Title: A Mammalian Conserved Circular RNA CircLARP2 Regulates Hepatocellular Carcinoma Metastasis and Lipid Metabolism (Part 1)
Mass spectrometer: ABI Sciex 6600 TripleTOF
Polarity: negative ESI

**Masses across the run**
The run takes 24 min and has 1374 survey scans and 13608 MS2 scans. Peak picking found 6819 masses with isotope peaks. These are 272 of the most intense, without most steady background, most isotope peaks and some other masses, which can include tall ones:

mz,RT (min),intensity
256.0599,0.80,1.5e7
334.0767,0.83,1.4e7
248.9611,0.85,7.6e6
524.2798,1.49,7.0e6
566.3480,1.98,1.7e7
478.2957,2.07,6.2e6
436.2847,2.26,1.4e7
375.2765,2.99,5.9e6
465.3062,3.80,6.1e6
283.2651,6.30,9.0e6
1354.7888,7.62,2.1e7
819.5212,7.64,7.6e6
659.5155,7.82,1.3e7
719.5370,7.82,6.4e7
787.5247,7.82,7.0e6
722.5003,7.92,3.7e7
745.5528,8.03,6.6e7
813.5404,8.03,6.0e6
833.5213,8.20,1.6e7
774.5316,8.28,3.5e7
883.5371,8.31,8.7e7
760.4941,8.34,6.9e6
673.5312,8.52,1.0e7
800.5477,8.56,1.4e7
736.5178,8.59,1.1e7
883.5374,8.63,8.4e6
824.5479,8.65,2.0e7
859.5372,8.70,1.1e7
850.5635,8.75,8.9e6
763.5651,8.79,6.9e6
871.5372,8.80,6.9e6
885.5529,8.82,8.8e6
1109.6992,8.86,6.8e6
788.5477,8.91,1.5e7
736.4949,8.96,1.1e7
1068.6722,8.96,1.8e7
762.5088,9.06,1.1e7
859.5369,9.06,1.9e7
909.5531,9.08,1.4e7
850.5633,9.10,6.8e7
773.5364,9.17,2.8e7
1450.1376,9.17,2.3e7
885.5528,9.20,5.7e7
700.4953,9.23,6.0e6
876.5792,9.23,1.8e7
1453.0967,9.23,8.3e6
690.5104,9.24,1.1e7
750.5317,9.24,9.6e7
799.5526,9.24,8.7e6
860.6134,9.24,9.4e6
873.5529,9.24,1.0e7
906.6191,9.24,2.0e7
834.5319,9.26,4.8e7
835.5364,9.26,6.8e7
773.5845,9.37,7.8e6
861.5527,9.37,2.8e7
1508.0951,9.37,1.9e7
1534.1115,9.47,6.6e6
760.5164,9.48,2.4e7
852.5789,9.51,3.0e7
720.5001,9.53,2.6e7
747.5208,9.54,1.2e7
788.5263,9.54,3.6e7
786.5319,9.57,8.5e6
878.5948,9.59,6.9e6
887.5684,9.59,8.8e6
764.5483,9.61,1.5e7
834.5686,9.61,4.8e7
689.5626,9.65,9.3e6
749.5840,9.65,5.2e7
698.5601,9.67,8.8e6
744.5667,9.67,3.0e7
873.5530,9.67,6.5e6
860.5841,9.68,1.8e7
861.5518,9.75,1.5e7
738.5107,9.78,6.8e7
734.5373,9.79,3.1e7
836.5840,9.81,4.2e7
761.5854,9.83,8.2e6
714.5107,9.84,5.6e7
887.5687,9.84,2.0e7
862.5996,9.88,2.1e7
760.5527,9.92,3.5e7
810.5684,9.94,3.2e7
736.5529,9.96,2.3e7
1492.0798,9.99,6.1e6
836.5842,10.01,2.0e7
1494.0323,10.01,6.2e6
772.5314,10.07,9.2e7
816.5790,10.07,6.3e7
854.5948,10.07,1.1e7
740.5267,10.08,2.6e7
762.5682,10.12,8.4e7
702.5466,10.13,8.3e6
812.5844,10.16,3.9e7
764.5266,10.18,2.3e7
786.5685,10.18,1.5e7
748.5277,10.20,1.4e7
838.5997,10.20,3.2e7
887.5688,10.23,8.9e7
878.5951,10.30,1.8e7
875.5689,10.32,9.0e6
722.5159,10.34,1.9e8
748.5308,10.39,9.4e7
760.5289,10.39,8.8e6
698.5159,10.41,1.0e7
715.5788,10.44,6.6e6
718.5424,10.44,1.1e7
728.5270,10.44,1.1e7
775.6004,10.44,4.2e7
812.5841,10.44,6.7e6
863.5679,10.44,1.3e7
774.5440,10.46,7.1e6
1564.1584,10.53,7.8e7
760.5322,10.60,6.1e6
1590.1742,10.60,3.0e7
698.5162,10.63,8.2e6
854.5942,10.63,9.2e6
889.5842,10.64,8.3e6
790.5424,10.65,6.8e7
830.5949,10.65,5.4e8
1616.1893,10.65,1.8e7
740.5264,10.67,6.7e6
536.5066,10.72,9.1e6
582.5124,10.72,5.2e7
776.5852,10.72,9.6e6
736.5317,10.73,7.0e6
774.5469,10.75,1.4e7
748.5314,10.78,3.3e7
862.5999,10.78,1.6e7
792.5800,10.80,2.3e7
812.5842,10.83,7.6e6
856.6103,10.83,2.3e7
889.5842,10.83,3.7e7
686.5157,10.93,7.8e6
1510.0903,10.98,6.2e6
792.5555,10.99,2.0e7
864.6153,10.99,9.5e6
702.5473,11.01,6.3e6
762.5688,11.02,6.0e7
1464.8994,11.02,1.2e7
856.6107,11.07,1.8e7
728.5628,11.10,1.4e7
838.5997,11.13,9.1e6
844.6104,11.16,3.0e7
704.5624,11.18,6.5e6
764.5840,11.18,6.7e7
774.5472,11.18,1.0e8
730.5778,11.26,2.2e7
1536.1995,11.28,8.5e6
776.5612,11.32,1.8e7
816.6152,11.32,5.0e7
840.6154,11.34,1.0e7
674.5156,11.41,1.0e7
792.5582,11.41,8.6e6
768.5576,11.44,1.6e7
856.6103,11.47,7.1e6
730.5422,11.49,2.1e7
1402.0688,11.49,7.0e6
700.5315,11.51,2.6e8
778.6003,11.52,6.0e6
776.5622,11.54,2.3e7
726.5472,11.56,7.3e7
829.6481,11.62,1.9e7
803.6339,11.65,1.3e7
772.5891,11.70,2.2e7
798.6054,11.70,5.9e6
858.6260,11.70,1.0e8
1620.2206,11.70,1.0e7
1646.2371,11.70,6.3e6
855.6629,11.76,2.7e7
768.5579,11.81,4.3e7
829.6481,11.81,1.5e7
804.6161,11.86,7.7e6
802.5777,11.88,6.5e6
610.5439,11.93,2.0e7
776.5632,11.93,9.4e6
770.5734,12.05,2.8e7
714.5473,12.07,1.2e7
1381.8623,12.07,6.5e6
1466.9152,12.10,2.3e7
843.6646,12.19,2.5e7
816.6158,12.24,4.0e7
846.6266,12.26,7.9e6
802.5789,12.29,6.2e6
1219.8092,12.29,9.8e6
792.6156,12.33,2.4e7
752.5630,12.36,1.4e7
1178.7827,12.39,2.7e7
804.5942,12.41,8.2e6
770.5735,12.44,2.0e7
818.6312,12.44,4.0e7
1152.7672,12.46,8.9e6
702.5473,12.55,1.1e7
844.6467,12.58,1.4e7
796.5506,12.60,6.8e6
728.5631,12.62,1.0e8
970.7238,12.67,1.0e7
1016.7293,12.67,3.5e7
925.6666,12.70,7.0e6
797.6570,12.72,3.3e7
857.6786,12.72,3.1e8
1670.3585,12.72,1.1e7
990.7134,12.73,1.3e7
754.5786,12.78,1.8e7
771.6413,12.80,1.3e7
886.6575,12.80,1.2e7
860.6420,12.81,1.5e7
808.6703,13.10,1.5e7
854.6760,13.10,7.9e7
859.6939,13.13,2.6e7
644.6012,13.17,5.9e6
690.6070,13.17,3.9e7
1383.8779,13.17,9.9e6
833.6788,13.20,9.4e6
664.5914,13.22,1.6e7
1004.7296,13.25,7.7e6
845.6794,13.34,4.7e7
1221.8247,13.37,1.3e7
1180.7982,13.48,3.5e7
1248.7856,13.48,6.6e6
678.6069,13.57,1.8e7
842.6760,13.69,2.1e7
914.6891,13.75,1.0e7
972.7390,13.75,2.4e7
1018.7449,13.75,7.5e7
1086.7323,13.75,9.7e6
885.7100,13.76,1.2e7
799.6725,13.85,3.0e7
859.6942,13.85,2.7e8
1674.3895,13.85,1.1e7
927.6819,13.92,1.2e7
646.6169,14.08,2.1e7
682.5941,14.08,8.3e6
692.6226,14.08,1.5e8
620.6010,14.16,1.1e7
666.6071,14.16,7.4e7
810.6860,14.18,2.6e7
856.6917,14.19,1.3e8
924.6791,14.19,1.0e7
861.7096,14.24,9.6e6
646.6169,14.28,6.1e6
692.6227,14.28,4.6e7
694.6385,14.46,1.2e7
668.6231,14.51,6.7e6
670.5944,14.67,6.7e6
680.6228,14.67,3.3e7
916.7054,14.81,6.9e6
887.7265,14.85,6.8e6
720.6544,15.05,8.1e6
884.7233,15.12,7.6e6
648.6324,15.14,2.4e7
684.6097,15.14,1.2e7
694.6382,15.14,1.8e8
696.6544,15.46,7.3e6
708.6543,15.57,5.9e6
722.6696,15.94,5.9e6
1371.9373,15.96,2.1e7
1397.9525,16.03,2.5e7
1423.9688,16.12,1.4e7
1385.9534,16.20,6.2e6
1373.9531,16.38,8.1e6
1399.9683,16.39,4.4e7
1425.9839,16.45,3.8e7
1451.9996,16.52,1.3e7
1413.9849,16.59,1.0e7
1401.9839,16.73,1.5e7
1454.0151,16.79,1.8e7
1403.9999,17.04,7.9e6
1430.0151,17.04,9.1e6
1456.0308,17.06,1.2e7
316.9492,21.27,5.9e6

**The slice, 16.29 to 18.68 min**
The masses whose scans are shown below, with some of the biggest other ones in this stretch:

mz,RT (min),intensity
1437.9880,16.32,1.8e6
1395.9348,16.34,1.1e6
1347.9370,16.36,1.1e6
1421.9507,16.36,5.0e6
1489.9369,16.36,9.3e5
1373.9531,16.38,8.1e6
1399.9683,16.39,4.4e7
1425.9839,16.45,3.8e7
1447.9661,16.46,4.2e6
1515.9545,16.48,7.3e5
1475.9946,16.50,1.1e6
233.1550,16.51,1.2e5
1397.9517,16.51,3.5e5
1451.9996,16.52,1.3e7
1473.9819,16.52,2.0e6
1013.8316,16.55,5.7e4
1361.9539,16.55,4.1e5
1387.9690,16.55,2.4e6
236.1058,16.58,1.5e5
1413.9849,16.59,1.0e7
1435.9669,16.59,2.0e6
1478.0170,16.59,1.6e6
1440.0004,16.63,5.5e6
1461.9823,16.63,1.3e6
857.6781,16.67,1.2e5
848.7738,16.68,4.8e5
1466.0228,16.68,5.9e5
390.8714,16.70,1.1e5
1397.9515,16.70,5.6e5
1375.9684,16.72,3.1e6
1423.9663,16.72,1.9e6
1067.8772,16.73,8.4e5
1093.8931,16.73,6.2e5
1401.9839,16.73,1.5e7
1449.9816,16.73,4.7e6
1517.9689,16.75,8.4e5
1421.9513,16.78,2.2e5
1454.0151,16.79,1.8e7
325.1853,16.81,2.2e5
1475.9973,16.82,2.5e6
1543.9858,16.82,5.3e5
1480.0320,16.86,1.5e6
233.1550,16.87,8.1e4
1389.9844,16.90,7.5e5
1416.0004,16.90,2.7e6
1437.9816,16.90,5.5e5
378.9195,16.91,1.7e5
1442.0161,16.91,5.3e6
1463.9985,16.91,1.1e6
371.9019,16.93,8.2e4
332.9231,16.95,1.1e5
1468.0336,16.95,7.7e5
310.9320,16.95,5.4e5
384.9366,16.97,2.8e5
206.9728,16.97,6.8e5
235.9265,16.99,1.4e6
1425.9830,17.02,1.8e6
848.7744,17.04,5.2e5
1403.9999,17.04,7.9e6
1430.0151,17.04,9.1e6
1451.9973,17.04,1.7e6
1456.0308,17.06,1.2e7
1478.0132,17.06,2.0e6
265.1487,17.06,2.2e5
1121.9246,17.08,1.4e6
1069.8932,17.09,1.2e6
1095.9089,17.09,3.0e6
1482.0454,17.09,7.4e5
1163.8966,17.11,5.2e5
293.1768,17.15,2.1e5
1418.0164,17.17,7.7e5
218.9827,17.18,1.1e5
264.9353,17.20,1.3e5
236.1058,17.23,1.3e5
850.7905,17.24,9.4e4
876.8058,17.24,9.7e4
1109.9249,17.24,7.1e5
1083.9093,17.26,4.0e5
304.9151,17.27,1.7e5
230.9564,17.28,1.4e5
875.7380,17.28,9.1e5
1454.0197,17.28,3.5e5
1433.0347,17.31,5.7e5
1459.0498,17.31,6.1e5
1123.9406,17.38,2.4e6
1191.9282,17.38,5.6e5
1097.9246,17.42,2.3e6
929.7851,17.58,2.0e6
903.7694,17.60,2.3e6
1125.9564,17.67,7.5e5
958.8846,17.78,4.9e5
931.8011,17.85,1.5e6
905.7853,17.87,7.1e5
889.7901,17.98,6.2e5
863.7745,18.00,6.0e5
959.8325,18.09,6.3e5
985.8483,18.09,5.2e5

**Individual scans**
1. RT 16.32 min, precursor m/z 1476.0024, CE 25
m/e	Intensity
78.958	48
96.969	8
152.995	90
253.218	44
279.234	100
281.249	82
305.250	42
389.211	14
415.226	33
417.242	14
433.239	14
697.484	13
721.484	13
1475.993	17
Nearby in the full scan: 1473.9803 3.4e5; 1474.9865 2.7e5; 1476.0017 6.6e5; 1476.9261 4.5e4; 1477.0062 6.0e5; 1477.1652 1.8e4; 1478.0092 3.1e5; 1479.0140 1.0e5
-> Best ion formula, uncertain: C83H145O17P2-. This scan alone may not settle the call. Confidence 0.78.
Peak formulas, by exact mass: 96.969 = H2O4P-; 152.995 = C3H6O5P-; 253.218 = C16H29O2-; 279.234 = C18H31O2-; 281.249 = C18H33O2-; 305.250 = C20H33O2-; 389.211 = C19H34O6P-; 415.226 = C21H36O6P-; 417.242 = C21H38O6P-; 433.239 = C28H33O4-; 1475.993 = C83H145O17P2- (precursor)

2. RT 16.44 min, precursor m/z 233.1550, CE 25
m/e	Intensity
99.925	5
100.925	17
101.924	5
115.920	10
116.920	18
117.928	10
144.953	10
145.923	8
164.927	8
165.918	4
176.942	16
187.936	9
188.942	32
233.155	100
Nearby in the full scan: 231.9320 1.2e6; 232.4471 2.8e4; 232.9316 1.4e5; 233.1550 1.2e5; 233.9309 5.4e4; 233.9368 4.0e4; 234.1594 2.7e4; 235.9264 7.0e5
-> Reads as inorganic or metal-containing ion. Confidence 0.80. The spectrum may be mixed.

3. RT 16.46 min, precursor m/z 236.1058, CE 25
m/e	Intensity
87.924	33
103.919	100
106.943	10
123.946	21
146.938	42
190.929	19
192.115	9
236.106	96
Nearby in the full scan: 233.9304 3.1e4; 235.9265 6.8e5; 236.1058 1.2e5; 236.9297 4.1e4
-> Reads as inorganic or metal-containing ion. Confidence 0.80. The spectrum may be mixed.

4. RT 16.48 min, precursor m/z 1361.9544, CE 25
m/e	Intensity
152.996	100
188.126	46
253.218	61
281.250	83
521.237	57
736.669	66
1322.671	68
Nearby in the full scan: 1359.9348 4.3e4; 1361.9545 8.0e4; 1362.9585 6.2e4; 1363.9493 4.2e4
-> A weak lead: CL 65:2, C74H140O17P2, [M-H]-. Confidence 0.51.
Peak formulas, by exact mass: 152.996 = C3H6O5P-; 253.218 = C16H29O2-; 281.250 = C18H33O2-

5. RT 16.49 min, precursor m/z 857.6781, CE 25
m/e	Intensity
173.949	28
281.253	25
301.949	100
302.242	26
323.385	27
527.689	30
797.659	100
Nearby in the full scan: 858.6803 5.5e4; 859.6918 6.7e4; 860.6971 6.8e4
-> Probably SM 41:2;O2, C46H91N2O6P, as [M+CH3COO]-. Some main peaks are unassigned, so the spectrum may be mixed.

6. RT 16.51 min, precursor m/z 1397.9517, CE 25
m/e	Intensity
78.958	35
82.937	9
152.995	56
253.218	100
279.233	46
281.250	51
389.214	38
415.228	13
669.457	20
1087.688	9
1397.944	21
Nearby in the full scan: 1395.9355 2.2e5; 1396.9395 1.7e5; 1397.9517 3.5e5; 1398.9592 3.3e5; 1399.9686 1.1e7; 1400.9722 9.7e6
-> A weak lead: CL 68:5, C77H140O17P2, [M-H]-. Confidence 0.52.
Peak formulas, by exact mass: 253.218 = C16H29O2-; 279.233 = C18H31O2-; 281.250 = C18H33O2-; 389.214 = C26H29O3-; 415.228 = C21H36O6P-; 1087.688 = C54H105O17P2-; 1397.944 = C77H139O17P2- (precursor)

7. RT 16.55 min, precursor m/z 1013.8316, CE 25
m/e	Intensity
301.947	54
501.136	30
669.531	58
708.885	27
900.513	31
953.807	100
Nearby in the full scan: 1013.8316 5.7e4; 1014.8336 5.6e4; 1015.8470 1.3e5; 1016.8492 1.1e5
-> Best ion formula, uncertain: C58H114N2O9P-. This scan alone may not settle the call.

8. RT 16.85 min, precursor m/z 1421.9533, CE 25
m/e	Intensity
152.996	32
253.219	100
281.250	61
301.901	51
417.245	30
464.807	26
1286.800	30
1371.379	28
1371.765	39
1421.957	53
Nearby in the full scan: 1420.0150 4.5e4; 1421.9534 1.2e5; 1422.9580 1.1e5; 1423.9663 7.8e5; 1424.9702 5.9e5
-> A weak lead: CL 70:7, C79H140O17P2, [M-H]-. Confidence 0.61.
Peak formulas, by exact mass: 152.996 = C3H6O5P-; 253.219 = C16H29O2-; 281.250 = C18H33O2-; 417.245 = C28H33O3-; 1421.957 = C79H139O17P2- (precursor)

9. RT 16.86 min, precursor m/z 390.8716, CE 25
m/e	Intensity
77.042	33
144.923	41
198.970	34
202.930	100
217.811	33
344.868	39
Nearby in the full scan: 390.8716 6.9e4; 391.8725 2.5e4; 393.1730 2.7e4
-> Reads as inorganic or metal-containing ion. Confidence 0.65.

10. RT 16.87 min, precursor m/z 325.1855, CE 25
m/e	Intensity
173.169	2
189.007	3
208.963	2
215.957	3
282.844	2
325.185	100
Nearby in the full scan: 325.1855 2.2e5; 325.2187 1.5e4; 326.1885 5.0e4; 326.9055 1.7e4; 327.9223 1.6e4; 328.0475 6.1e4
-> Best ion formula, uncertain: C20H26N2P-. Possibly formed in the source.

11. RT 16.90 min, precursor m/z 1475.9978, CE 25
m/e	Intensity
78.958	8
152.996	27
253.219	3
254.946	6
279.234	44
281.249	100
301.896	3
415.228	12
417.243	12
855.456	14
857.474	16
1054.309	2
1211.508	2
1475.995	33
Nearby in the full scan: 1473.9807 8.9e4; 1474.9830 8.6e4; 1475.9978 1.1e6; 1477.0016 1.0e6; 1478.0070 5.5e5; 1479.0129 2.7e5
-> Best ion formula, uncertain: C83H145O17P2-. Confidence 0.64.
Peak formulas, by exact mass: 152.996 = C3H6O5P-; 279.234 = C18H31O2-; 281.249 = C18H33O2-; 417.243 = C21H38O6P-; 1475.995 = C83H145O17P2- (precursor)

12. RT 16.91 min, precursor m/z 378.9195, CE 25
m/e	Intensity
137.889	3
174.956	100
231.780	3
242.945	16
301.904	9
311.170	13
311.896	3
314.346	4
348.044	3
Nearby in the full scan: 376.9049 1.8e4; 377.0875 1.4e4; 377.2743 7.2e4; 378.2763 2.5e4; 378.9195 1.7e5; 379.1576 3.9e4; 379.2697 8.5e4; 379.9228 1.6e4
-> Reads as inorganic or metal-containing ion. This scan alone may not settle the call. Confidence 0.78.

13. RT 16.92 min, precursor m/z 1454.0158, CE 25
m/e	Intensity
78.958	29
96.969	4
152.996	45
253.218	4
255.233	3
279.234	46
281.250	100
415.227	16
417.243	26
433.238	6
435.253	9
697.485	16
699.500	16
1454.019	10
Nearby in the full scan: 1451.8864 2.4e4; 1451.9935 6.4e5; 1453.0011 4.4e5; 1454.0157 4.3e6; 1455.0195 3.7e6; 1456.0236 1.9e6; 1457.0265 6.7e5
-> Best ion formula, uncertain: C81H147O17P2-. The call may need more than this one scan. Confidence 0.63.
Peak formulas, by exact mass: 152.996 = C3H6O5P-; 253.218 = C16H29O2-; 279.234 = C18H31O2-; 281.250 = C18H33O2-; 415.227 = C21H36O6P-; 417.243 = C21H38O6P-; 433.238 = C21H38O7P-; 435.253 = C21H40O7P-; 1454.019 = C81H147O17P2- (precursor)

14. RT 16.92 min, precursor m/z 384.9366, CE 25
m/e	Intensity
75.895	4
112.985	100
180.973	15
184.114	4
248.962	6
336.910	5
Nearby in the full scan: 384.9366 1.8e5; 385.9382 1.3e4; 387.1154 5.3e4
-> Probably not a sample metabolite as such: salt cluster ion, C6O6F9Na2-. Confidence 0.96.

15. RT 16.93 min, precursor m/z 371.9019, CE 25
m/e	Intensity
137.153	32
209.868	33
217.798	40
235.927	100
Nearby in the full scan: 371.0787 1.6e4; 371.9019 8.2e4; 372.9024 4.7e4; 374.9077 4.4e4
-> Reads as inorganic or metal-containing ion. Confidence 0.65.

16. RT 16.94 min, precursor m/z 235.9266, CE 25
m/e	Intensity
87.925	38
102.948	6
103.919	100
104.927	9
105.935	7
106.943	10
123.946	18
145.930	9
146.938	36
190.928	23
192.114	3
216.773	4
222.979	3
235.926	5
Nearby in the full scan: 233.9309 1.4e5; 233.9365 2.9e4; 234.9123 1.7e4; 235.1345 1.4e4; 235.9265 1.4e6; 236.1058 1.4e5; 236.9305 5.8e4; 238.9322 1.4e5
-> Reads as inorganic or metal-containing ion. Confidence 0.80.

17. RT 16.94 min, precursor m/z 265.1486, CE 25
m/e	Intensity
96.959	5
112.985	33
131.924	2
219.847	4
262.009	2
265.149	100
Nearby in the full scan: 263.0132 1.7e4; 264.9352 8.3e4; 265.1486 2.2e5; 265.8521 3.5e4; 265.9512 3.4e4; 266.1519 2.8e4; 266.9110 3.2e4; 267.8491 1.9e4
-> Best ion formula, uncertain: C12H25O4S-.

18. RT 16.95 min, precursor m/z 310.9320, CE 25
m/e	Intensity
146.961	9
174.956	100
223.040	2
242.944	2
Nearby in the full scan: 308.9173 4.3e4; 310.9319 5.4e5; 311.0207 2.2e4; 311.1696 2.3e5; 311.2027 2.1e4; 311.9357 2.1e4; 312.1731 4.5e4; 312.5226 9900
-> Reads as inorganic or metal-containing ion. Confidence 0.80.

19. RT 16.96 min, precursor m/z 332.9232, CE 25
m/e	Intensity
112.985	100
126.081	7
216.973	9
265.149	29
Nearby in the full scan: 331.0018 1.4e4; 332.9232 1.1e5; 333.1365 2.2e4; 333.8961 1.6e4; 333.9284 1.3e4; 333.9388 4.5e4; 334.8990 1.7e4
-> Reads as inorganic or metal-containing ion. Confidence 0.65.

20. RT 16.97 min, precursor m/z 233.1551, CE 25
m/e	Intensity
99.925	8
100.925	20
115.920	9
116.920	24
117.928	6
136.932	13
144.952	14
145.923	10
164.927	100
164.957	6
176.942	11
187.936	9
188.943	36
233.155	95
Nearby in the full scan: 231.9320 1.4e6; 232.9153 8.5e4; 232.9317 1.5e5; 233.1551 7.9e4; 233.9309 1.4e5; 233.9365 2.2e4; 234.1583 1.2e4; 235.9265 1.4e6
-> Reads as inorganic or metal-containing ion. Confidence 0.80. The spectrum may be mixed.

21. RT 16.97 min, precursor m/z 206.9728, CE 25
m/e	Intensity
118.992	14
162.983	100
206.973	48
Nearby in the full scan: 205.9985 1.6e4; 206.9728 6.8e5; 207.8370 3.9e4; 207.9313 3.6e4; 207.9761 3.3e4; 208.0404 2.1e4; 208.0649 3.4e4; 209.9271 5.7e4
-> Reads as inorganic or metal-containing ion. Confidence 0.80.

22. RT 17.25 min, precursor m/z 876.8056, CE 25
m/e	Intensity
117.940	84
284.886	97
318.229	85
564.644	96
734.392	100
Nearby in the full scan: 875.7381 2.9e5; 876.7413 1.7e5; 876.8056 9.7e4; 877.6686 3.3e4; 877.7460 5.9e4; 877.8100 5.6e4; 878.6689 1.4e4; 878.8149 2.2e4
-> Best ion formula, uncertain: C55H106NO6-. Some main peaks are unassigned, so the spectrum may be mixed. The spectrum may be mixed.

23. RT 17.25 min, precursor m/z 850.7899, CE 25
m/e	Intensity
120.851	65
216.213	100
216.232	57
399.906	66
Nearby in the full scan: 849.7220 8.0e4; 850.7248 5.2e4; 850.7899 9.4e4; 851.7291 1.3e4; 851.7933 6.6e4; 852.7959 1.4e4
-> Best ion formula, uncertain: C53H104NO6-. This scan alone may not settle the call. Some main peaks are unassigned, so the spectrum may be mixed.

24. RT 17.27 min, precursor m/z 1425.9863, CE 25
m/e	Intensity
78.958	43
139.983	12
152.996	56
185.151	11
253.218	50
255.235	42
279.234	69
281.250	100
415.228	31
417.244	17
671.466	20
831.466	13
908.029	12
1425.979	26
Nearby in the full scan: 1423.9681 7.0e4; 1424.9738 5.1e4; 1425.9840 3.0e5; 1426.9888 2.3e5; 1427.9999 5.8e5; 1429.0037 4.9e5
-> Best ion formula, uncertain: C79H143O17P2-. Confidence 0.69.
Peak formulas, by exact mass: 78.958 = O3P-; 152.996 = C3H6O5P-; 253.218 = C16H29O2-; 255.235 = C16H31O2-; 279.234 = C18H31O2-; 281.250 = C18H33O2-; 415.228 = C21H36O6P-; 417.244 = C28H33O3-; 1425.979 = C79H143O17P2- (precursor)

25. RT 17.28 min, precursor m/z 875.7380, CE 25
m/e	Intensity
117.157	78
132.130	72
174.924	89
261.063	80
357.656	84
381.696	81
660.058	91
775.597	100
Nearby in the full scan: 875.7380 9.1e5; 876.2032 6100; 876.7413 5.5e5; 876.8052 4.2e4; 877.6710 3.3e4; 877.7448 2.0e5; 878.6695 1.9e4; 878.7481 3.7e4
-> Best ion formula, uncertain: C54H99O8-. Some main peaks are unassigned, so the spectrum may be mixed.

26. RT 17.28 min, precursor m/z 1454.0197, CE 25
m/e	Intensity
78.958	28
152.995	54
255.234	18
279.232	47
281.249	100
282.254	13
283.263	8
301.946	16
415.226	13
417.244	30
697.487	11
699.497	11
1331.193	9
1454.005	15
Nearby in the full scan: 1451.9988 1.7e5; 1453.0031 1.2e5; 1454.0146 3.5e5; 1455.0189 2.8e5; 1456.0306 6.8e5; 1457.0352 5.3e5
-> Likely formula C81H148O17P2 ([M-H]-, ion C81H147O17P2-). Confidence 0.75.
Peak formulas, by exact mass: 78.958 = O3P-; 152.995 = C3H6O5P-; 255.234 = C16H31O2-; 281.249 = C18H33O2-; 415.226 = C21H36O6P-; 417.244 = C28H33O3-; 1454.005 = C81H147O17P2- (precursor)

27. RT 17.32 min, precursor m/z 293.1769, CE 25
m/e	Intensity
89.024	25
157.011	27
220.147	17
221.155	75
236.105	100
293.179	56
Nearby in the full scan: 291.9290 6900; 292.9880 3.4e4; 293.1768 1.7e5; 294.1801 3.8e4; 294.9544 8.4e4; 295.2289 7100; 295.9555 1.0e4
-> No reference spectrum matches. Candidate ion formulas, none certain: C17H25O4- 0.89.

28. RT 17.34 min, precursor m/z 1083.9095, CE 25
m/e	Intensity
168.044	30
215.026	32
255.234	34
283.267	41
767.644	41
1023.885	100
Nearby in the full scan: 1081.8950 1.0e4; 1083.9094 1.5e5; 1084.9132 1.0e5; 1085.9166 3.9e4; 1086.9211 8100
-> Likely formula C62H123N2O7P ([M+HCOO]-, ion C63H124N2O9P-). Confidence 0.73.
Peak formulas, by exact mass: 168.044 = C4H11NO4P-; 255.234 = C16H31O2-; 1023.885 = C61H120N2O7P- (C2H4O2 lost)

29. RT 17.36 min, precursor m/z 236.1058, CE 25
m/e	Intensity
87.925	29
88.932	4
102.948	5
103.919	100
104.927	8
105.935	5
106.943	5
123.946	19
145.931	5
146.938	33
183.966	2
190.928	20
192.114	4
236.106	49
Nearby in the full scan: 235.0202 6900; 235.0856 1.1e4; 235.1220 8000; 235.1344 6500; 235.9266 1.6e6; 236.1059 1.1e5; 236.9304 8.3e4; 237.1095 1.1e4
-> Reads as inorganic or metal-containing ion. Confidence 0.80. The spectrum may be mixed.

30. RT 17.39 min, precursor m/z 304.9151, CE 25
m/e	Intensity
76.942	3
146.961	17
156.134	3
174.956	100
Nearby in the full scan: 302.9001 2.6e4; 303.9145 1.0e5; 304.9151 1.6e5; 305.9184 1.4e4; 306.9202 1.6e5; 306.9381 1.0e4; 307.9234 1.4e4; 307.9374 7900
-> Reads as inorganic or metal-containing ion. Confidence 0.65.

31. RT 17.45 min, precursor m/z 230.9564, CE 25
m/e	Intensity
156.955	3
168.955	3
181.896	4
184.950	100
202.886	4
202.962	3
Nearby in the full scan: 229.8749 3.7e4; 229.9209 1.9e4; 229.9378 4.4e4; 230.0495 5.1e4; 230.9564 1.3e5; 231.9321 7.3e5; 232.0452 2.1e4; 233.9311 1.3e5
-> Reads as inorganic or metal-containing ion. Confidence 0.80.

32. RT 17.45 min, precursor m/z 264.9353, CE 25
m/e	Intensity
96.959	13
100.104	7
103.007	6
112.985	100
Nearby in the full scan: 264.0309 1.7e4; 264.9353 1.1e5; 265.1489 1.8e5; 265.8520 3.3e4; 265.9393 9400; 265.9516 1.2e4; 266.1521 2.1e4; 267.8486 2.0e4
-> Reads as inorganic or metal-containing ion. Confidence 0.65. The spectrum may be mixed.

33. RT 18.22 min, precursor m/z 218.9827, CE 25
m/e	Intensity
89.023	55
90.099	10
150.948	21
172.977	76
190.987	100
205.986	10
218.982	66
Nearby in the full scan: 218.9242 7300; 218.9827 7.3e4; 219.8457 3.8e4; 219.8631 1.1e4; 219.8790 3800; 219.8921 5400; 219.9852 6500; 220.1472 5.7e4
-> Reads as inorganic or metal-containing ion. Confidence 0.80.

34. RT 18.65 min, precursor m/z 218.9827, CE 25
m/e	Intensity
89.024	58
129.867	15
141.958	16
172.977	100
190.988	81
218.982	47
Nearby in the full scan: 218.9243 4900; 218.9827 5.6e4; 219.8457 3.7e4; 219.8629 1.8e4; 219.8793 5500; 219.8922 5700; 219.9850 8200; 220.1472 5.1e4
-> Reads as inorganic or metal-containing ion. Confidence 0.80.

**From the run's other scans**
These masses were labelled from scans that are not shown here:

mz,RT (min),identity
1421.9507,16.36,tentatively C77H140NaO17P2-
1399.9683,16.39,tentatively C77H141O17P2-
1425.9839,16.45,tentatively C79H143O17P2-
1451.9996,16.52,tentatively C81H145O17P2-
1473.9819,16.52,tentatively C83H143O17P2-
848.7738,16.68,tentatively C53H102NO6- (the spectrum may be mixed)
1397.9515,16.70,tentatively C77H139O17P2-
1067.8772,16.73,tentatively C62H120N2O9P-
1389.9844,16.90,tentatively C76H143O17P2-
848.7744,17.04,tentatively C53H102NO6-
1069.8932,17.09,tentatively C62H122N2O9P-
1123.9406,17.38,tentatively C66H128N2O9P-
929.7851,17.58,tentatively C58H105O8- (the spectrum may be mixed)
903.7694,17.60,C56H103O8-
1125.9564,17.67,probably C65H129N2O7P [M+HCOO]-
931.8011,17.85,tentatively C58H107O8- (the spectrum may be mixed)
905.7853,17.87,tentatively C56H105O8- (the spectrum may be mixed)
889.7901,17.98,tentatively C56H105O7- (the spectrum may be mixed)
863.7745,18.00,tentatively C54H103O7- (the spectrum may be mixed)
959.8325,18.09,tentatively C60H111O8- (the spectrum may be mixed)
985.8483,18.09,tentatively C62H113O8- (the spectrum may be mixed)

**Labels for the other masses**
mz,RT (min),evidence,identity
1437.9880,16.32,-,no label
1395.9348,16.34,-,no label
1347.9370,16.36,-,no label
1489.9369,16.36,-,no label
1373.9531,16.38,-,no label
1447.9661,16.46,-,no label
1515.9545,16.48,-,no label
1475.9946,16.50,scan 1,tentatively C83H145O17P2-
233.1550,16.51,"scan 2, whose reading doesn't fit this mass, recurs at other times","no label (perhaps background, or a peak's tail)"
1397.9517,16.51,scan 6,"tentatively CL 68:5, C77H140O17P2 [M-H]-"
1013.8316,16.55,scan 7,tentatively C58H114N2O9P-
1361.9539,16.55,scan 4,"tentatively CL 65:2, C74H140O17P2 [M-H]-"
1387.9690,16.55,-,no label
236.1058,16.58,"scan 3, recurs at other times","probably an inorganic or metal-containing ion (perhaps background, or a peak's tail)"
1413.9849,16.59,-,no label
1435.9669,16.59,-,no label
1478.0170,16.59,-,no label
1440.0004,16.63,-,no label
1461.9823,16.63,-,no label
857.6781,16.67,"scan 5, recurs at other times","likely SM 41:2;O2, C46H91N2O6P [M+CH3COO]- (the spectrum may be mixed) (perhaps background, or a peak's tail)"
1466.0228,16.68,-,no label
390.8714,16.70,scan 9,probably an inorganic or metal-containing ion
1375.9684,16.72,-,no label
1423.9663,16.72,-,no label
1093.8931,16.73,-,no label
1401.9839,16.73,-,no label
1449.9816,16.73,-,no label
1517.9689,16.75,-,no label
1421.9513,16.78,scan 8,"tentatively CL 70:7, C79H140O17P2 [M-H]-"
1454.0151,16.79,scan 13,tentatively C81H147O17P2-
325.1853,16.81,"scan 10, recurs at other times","tentatively C20H26N2P- (perhaps background, or a peak's tail)"
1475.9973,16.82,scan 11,tentatively C83H145O17P2-
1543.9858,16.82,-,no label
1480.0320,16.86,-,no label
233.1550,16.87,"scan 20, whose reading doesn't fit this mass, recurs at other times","no label (perhaps background, or a peak's tail)"
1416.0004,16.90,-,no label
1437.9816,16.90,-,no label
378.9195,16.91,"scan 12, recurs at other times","probably an inorganic or metal-containing ion (perhaps background, or a peak's tail)"
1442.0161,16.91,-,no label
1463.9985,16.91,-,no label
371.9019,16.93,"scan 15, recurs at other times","probably an inorganic or metal-containing ion (perhaps background, or a peak's tail)"
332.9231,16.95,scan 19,probably an inorganic or metal-containing ion
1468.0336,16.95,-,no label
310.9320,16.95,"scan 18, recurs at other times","probably an inorganic or metal-containing ion (perhaps background, or a peak's tail)"
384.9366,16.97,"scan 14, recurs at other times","probably a salt cluster ion (perhaps background, or a peak's tail)"
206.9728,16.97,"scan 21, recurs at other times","probably an inorganic or metal-containing ion (perhaps background, or a peak's tail)"
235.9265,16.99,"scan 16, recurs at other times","probably an inorganic or metal-containing ion (perhaps background, or a peak's tail)"
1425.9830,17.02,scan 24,tentatively C79H143O17P2-
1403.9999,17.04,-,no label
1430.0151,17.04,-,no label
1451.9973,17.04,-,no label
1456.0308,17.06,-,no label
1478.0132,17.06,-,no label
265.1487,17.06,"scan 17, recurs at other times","tentatively C12H25O4S- (perhaps background, or a peak's tail)"
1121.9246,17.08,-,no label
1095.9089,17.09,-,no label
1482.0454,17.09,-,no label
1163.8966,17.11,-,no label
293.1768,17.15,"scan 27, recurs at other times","no label (perhaps background, or a peak's tail)"
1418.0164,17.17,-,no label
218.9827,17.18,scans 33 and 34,probably an inorganic or metal-containing ion
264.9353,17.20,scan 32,probably an inorganic or metal-containing ion
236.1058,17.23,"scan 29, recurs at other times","probably an inorganic or metal-containing ion (perhaps background, or a peak's tail)"
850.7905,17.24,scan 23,tentatively C53H104NO6- (the spectrum may be mixed)
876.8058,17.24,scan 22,tentatively C55H106NO6- (the spectrum may be mixed)
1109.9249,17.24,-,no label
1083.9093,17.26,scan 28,probably C62H123N2O7P [M+HCOO]-
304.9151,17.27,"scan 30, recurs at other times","probably an inorganic or metal-containing ion (perhaps background, or a peak's tail)"
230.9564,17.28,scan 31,probably an inorganic or metal-containing ion
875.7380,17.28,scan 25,tentatively C54H99O8- (the spectrum may be mixed)
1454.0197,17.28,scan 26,probably C81H148O17P2 [M-H]-
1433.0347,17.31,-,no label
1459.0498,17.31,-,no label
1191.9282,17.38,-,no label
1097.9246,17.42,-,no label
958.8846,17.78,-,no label